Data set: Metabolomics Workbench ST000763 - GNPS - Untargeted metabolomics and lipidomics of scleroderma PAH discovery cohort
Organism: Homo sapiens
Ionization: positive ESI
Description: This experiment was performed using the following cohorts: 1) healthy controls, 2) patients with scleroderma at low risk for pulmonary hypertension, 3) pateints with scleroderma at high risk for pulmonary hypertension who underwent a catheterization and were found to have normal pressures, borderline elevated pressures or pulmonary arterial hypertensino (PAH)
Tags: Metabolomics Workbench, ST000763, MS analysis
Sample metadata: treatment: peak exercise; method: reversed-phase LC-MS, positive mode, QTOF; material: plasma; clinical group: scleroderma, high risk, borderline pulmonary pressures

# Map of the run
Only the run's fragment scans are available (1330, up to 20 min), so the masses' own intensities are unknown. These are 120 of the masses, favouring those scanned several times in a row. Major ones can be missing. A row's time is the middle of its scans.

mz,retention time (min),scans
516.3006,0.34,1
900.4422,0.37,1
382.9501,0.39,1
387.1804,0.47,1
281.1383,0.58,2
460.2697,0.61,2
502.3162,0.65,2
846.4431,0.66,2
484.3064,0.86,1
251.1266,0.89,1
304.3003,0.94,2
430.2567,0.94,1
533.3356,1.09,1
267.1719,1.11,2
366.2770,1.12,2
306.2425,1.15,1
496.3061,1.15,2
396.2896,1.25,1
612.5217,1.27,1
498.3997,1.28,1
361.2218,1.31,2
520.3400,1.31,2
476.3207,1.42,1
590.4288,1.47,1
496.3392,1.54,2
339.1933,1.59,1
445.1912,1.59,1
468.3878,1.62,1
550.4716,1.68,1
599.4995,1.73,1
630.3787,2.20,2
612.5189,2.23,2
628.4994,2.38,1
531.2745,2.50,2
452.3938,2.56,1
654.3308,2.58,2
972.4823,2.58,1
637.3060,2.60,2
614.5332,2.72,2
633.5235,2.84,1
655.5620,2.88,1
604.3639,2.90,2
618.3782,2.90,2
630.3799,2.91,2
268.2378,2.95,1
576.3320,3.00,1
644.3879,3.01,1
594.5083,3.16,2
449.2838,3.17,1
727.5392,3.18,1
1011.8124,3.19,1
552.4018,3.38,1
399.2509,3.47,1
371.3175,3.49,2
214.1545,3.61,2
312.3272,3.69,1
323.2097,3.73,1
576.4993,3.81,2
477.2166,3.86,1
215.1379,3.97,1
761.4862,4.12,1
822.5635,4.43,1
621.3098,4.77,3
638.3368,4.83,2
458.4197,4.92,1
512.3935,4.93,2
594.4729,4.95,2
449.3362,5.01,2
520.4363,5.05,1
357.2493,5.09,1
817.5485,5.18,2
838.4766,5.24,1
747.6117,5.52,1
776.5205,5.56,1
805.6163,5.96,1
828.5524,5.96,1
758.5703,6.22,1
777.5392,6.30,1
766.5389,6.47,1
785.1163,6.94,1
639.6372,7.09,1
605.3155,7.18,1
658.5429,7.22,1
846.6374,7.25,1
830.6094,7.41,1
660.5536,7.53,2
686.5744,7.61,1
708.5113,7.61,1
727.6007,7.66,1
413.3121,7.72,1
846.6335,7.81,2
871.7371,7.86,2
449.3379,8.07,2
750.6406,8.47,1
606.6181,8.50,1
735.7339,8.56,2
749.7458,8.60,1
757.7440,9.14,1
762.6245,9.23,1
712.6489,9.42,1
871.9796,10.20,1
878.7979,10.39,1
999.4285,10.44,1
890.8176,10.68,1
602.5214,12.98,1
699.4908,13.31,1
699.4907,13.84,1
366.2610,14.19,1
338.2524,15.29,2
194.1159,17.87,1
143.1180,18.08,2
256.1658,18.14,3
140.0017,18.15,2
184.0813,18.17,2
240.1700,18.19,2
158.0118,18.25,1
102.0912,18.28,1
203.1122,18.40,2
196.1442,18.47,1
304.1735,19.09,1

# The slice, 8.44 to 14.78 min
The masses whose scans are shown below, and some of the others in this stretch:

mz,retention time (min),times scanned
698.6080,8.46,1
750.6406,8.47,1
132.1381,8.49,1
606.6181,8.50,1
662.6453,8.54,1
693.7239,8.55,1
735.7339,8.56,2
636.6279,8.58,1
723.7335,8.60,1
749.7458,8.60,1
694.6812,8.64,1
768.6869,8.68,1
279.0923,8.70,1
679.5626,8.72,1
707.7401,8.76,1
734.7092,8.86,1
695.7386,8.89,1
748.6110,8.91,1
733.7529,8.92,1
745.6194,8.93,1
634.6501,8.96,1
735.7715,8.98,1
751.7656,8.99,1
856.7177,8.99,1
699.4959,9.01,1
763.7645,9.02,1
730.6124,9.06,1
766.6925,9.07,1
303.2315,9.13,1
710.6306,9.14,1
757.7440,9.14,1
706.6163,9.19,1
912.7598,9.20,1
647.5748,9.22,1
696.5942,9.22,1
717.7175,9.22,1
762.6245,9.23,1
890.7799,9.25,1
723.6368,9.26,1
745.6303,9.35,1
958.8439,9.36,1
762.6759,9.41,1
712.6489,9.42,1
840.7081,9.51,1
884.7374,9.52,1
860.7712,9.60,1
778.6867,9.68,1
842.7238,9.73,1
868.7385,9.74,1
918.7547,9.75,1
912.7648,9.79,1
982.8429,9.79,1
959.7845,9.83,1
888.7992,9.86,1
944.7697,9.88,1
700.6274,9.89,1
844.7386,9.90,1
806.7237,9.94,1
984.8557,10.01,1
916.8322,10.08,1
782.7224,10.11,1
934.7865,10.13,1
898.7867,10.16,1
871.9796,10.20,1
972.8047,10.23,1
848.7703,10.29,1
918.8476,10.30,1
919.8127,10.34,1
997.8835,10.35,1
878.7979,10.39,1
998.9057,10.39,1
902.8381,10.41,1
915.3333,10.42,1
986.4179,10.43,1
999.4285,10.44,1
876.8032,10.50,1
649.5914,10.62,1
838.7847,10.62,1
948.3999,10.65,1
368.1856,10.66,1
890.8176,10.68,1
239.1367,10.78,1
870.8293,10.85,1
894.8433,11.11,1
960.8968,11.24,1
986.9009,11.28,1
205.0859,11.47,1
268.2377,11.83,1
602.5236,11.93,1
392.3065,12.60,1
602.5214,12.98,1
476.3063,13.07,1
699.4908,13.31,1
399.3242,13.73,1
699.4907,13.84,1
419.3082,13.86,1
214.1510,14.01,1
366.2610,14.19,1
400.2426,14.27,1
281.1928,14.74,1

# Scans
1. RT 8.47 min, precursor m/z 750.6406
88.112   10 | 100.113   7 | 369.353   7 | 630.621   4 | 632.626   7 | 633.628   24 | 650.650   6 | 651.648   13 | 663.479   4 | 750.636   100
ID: By mass alone: 100.113 C6H14N+, 88.112 C5H14N+.

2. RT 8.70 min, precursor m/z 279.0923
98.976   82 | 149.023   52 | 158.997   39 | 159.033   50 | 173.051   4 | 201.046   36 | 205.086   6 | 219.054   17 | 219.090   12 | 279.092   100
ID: Ion formula C18H16OP+; adduct and structure open. Much of the strong signal is not assigned to this ion.

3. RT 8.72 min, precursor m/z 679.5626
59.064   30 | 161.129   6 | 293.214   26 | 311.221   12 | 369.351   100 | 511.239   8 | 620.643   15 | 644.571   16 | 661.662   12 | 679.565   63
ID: Tentative composition C45H75O4+. (p = 0.71). Class: Steroids and steroid derivatives. This scan alone may not settle the call.
Fragment ions:
293.214 C18H29O3+
311.221 C18H31O4+
369.351 C27H45+
679.565 precursor

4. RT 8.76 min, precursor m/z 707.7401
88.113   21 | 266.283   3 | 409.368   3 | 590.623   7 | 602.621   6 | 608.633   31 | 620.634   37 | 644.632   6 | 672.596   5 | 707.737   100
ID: Candidate ion formulas, none certain: C46H95N2O2+, score 0.42. By mass alone: 88.113 C5H14N+.

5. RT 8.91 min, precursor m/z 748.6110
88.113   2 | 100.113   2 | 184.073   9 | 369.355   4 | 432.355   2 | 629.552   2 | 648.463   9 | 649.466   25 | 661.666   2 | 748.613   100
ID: By mass alone: 100.113 C6H14N+, 88.113 C5H14N+.

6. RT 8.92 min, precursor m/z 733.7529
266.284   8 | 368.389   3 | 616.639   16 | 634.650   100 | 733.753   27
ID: Candidate ion formulas, none certain: C48H97N2O2+, score 0.43.

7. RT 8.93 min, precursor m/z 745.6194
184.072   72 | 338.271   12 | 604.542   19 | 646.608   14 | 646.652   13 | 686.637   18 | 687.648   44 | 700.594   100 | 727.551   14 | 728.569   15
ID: Tentative composition C42H86N2O6P+. This scan alone may not settle the call.

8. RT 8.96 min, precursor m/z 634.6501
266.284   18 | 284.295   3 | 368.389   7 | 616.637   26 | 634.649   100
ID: Ion formula C42H84NO2+; adduct and structure open. (p = 1.00).
Fragment ions:
266.284 C18H36N+
284.295 C18H38NO+
368.389 C24H50NO+
634.649 precursor

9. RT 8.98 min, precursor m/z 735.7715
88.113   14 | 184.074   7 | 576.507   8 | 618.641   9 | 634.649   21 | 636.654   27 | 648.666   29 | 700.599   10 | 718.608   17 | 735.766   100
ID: Candidate ion formulas, none certain: C48H99N2O2+, score 0.22. By mass alone: 88.113 C5H14N+.

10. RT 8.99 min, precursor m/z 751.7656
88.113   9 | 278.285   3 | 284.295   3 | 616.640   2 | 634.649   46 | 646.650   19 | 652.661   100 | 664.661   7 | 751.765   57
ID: Candidate ion formulas, none certain: C48H99N2O3+, score 0.39.

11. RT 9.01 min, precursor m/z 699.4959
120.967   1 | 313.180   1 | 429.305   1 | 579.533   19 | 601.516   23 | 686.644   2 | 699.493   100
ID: A weak lead: PA 34:0, C37H73O8P, [M+Na]+. (p = 0.67).
Fragment ions:
579.533 C35H72NaO4+
601.516 C37H70NaO4+ (loss of H3PO4)
699.493 precursor

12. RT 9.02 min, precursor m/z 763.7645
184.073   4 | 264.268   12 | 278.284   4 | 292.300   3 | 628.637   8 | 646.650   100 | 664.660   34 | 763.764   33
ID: Likely formula C49H95NO3 ([M+NH4]+, ion C49H99N2O3+). (p = 0.75).
Fragment ions:
264.268 C18H34N+
278.284 C19H36N+
646.650 C43H84NO2+
664.660 C43H86NO3+ (loss of C6H13N)
763.764 precursor

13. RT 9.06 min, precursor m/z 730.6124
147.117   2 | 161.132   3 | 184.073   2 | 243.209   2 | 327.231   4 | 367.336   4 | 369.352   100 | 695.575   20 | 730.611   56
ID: Probably CE 22:6;O, C49H76O3, as [M+NH4]+. (p = 0.85).
Fragment ions:
369.352 C27H45+
695.575 C49H75O2+ (loss of H2O + NH3)
730.611 precursor

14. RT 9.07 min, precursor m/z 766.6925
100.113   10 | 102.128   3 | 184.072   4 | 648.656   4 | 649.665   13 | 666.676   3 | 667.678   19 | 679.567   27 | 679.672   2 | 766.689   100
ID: By mass alone: 102.128 C6H16N+, 100.113 C6H14N+.

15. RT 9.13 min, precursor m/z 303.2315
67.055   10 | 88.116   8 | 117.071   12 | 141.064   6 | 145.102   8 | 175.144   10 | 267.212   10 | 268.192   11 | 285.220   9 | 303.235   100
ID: Ion formula C20H31O2+; adduct and structure open.

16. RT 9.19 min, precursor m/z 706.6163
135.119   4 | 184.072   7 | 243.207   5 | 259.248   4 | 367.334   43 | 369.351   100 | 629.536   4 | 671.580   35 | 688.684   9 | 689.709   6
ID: Probably CE 20:4;O, C47H76O3, as [M+NH4]+. This scan alone may not settle the call. (p = 0.73).
Fragment ions:
369.351 C27H45+
671.580 C47H75O2+ (loss of H2O + NH3)

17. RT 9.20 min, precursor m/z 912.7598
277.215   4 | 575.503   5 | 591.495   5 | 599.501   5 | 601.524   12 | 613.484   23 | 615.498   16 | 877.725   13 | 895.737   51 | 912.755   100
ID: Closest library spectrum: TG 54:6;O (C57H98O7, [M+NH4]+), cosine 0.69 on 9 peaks; too weak to name it. Neutral losses: NH3 to 895.737, H2O + NH3 to 877.725.

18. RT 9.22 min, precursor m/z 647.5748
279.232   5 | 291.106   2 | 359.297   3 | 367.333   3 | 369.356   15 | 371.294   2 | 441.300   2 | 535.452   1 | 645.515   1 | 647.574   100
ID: Ion formula C45H75O2+; adduct and structure open. This scan alone may not settle the call.

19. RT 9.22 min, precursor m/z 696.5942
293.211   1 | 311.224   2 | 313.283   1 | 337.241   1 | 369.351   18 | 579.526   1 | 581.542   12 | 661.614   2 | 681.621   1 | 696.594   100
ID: Tentative composition C45H78NO4+. (p = 0.83). Class: Steroids and steroid derivatives.
Fragment ions:
293.211 C18H29O3+
311.224 C18H31O4+
369.351 C27H45+
696.594 precursor

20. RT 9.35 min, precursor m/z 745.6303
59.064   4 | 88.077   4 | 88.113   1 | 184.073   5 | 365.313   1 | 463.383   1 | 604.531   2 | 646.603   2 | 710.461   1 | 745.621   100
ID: By mass alone: 88.113 C5H14N+.

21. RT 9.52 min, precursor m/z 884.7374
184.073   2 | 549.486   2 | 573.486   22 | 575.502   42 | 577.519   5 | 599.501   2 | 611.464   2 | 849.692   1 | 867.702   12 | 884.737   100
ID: Tentative composition C55H98NO7+.
Fragment ions:
549.486 C35H65O4+
573.486 C37H65O4+
575.502 C37H67O4+
577.519 C37H69O4+
884.737 precursor

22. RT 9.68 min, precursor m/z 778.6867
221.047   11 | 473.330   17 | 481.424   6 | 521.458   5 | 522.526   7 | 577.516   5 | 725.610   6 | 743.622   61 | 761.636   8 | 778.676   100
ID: Ion formula C48H92NO6+; adduct and structure open.

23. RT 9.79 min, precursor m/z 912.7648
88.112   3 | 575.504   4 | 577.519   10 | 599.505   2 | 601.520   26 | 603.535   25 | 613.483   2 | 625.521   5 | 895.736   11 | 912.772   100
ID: Tentative composition C57H102NO7+.
Fragment ions:
575.504 C37H67O4+
577.519 C37H69O4+
599.505 C39H67O4+
601.520 C39H69O4+
603.535 C39H71O4+
613.483 C39H65O5+
625.521 C41H69O4+
895.736 C57H99O7+ (loss of NH3)
912.772 precursor

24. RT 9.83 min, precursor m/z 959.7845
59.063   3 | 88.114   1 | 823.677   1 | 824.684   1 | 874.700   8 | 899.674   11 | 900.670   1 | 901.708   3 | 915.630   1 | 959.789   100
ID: Tentative composition C61H103N2O6+. This ion alone may not settle the call.

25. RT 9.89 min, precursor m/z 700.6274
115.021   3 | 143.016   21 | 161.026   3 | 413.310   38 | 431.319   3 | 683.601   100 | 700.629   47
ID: Tentatively octadecyl 3-(3-octadecoxy-3-oxopropyl)sulfanylpropanoate, CCCCCCCCCCCCCCCCCCOC(=O)CCSCCC(=O)OCCCCCCCCCCCCCCCCCC or a related isomer (C42H82O4S, [M+NH4]+). (p = 0.52).
Fragment ions:
143.016 C6H7O2S+
683.601 C42H83O4S+ (loss of NH3)
700.629 precursor

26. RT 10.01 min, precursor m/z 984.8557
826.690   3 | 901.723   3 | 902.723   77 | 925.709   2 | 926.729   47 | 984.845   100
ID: Tentative composition C60H115NNaO7+. This ion alone may not settle the call.

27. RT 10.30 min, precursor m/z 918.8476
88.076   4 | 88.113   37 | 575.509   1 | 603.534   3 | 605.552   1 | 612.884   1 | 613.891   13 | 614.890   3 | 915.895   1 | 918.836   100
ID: Tentative composition C58H112NO6+. (p = 0.64).
Fragment ions:
603.534 C39H71O4+

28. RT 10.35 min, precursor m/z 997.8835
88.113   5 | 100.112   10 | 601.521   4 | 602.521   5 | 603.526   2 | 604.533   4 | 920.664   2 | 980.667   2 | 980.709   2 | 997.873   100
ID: By mass alone: 100.112 C6H14N+.

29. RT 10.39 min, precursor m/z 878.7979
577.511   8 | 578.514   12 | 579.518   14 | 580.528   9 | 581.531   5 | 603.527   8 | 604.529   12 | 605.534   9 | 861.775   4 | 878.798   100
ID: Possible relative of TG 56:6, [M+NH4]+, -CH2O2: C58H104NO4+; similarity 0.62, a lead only. Neutral losses: NH3 to 861.775.

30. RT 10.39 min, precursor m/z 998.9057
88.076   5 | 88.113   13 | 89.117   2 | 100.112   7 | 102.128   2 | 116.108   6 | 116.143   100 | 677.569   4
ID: Tentative composition C64H118NO6+. The selected precursor is its M+2 isotope peak. (p = 0.56)

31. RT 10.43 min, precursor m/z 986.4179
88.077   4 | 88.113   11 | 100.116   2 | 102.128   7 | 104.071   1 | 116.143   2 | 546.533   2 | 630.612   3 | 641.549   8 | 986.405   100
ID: By mass alone: 116.143 C7H18N+, 104.071 C4H10NO2+, 102.128 C6H16N+, 88.113 C5H14N+.

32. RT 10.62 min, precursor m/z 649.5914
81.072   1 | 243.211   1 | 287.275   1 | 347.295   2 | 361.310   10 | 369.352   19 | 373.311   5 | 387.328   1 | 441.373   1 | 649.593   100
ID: A weak lead: CE 18:2, C45H76O2, [M+H]+. (p = 0.57).
Fragment ions:
243.211 C18H27+
287.275 C21H35+
347.295 C23H39O2+
361.310 C24H41O2+
369.352 C27H45+
373.311 C25H41O2+
387.328 C26H43O2+
441.373 C30H49O2+
649.593 precursor

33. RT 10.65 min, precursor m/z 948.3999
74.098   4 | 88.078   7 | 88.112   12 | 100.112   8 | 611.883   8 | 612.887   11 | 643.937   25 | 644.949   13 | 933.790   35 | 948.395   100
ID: By mass alone: 100.112 C6H14N+, 88.112 C5H14N+.

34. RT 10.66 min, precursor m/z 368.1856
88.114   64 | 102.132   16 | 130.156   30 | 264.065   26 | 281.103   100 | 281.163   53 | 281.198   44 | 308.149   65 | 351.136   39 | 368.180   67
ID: Tentative composition C22H26NO4+.

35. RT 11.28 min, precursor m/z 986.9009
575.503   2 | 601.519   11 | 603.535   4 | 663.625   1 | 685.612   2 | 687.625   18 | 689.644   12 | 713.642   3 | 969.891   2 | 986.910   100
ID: Tentative composition C63H118NO6+. The selected precursor is its M+2 isotope peak. (p = 0.79)

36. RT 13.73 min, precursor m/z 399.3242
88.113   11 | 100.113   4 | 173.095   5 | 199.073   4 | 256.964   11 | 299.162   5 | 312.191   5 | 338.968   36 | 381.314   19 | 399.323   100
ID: Neutral losses: H2O to 381.314. By mass alone: 100.113 C6H14N+, 88.113 C5H14N+.

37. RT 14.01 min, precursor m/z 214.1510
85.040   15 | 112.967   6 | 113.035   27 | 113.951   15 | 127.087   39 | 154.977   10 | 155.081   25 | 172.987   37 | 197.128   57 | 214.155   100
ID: No annotation.

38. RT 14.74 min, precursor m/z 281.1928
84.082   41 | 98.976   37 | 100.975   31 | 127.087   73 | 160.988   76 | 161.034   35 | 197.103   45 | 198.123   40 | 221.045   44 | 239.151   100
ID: Unknown.

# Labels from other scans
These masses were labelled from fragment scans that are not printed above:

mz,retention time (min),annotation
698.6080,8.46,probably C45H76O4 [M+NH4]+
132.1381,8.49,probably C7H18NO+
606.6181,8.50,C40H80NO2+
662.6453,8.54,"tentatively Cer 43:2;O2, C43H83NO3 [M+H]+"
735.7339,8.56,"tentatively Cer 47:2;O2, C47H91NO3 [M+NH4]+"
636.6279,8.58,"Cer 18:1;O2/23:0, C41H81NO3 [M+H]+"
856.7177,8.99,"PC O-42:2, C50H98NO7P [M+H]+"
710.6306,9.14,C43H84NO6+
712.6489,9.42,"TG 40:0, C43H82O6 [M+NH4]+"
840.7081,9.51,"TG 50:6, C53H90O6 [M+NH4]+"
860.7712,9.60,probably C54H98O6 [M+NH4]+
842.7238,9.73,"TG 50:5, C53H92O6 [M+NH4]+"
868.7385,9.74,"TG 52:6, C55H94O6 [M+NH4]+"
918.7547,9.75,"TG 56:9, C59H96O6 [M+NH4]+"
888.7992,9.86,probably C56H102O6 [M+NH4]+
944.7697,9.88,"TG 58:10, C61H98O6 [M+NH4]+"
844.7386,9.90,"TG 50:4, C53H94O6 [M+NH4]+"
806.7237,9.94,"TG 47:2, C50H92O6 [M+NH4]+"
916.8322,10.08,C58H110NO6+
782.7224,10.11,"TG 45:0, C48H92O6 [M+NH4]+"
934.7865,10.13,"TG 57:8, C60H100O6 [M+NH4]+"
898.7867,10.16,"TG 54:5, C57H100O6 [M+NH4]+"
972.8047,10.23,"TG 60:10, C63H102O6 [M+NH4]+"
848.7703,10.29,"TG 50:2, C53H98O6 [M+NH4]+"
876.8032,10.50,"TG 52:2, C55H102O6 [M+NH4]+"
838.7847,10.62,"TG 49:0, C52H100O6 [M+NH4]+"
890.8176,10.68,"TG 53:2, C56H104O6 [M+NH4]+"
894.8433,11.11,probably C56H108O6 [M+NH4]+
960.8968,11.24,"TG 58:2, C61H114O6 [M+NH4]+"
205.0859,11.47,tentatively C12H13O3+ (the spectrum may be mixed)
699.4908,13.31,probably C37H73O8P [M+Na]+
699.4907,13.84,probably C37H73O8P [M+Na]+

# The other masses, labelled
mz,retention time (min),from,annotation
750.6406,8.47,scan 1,not assigned
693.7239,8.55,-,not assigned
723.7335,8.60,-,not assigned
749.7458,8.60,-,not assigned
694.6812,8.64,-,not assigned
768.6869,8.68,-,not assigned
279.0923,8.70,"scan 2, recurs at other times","probably C18H16OP+ (the spectrum may be mixed) (perhaps background, or a peak's tail)"
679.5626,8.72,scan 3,tentatively C45H75O4+
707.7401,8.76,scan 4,not assigned
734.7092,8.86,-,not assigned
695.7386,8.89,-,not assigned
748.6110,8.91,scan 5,not assigned
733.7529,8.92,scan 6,not assigned
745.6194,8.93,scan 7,tentatively C42H86N2O6P+
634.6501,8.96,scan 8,C42H84NO2+
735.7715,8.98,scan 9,not assigned
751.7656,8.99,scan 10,not assigned
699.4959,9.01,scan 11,"tentatively PA 34:0, C37H73O8P [M+Na]+"
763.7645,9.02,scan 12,probably C49H95NO3 [M+NH4]+
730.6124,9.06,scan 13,"likely CE 22:6;O, C49H76O3 [M+NH4]+"
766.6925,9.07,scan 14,not assigned
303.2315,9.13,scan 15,probably C20H31O2+
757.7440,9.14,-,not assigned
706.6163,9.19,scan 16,"likely CE 20:4;O, C47H76O3 [M+NH4]+"
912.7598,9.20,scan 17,not assigned
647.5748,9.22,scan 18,probably C45H75O2+
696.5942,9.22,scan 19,tentatively C45H78NO4+
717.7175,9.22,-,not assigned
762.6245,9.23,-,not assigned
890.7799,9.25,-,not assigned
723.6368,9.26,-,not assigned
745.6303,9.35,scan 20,not assigned
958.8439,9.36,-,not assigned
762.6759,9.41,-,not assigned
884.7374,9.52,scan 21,tentatively C55H98NO7+
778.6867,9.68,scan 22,probably C48H92NO6+
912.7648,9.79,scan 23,tentatively C57H102NO7+
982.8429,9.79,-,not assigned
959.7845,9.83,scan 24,tentatively C61H103N2O6+
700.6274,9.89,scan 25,"tentatively octadecyl 3-(3-octadecoxy-3-oxopropyl)sulfanylpropanoate or an isomer, C42H82O4S [M+NH4]+, usually a lab contaminant"
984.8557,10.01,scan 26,tentatively C60H115NNaO7+
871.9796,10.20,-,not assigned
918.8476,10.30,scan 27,tentatively C58H112NO6+
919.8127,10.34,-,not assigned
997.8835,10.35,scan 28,not assigned
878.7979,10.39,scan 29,not assigned
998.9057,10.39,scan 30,perhaps an isotope peak of C64H118NO6+
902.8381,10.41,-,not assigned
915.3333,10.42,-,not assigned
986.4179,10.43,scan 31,not assigned
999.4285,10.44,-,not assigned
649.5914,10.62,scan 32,"tentatively CE 18:2, C45H76O2 [M+H]+"
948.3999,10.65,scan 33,not assigned
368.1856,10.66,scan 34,tentatively C22H26NO4+
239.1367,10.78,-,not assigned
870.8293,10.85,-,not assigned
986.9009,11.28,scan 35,perhaps an isotope peak of C63H118NO6+
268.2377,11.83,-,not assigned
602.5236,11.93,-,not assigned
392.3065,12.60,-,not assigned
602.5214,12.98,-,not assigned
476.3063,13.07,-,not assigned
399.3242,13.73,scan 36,not assigned
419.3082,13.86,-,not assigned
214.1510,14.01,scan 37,not assigned
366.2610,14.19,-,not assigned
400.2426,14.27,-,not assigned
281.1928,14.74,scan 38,not assigned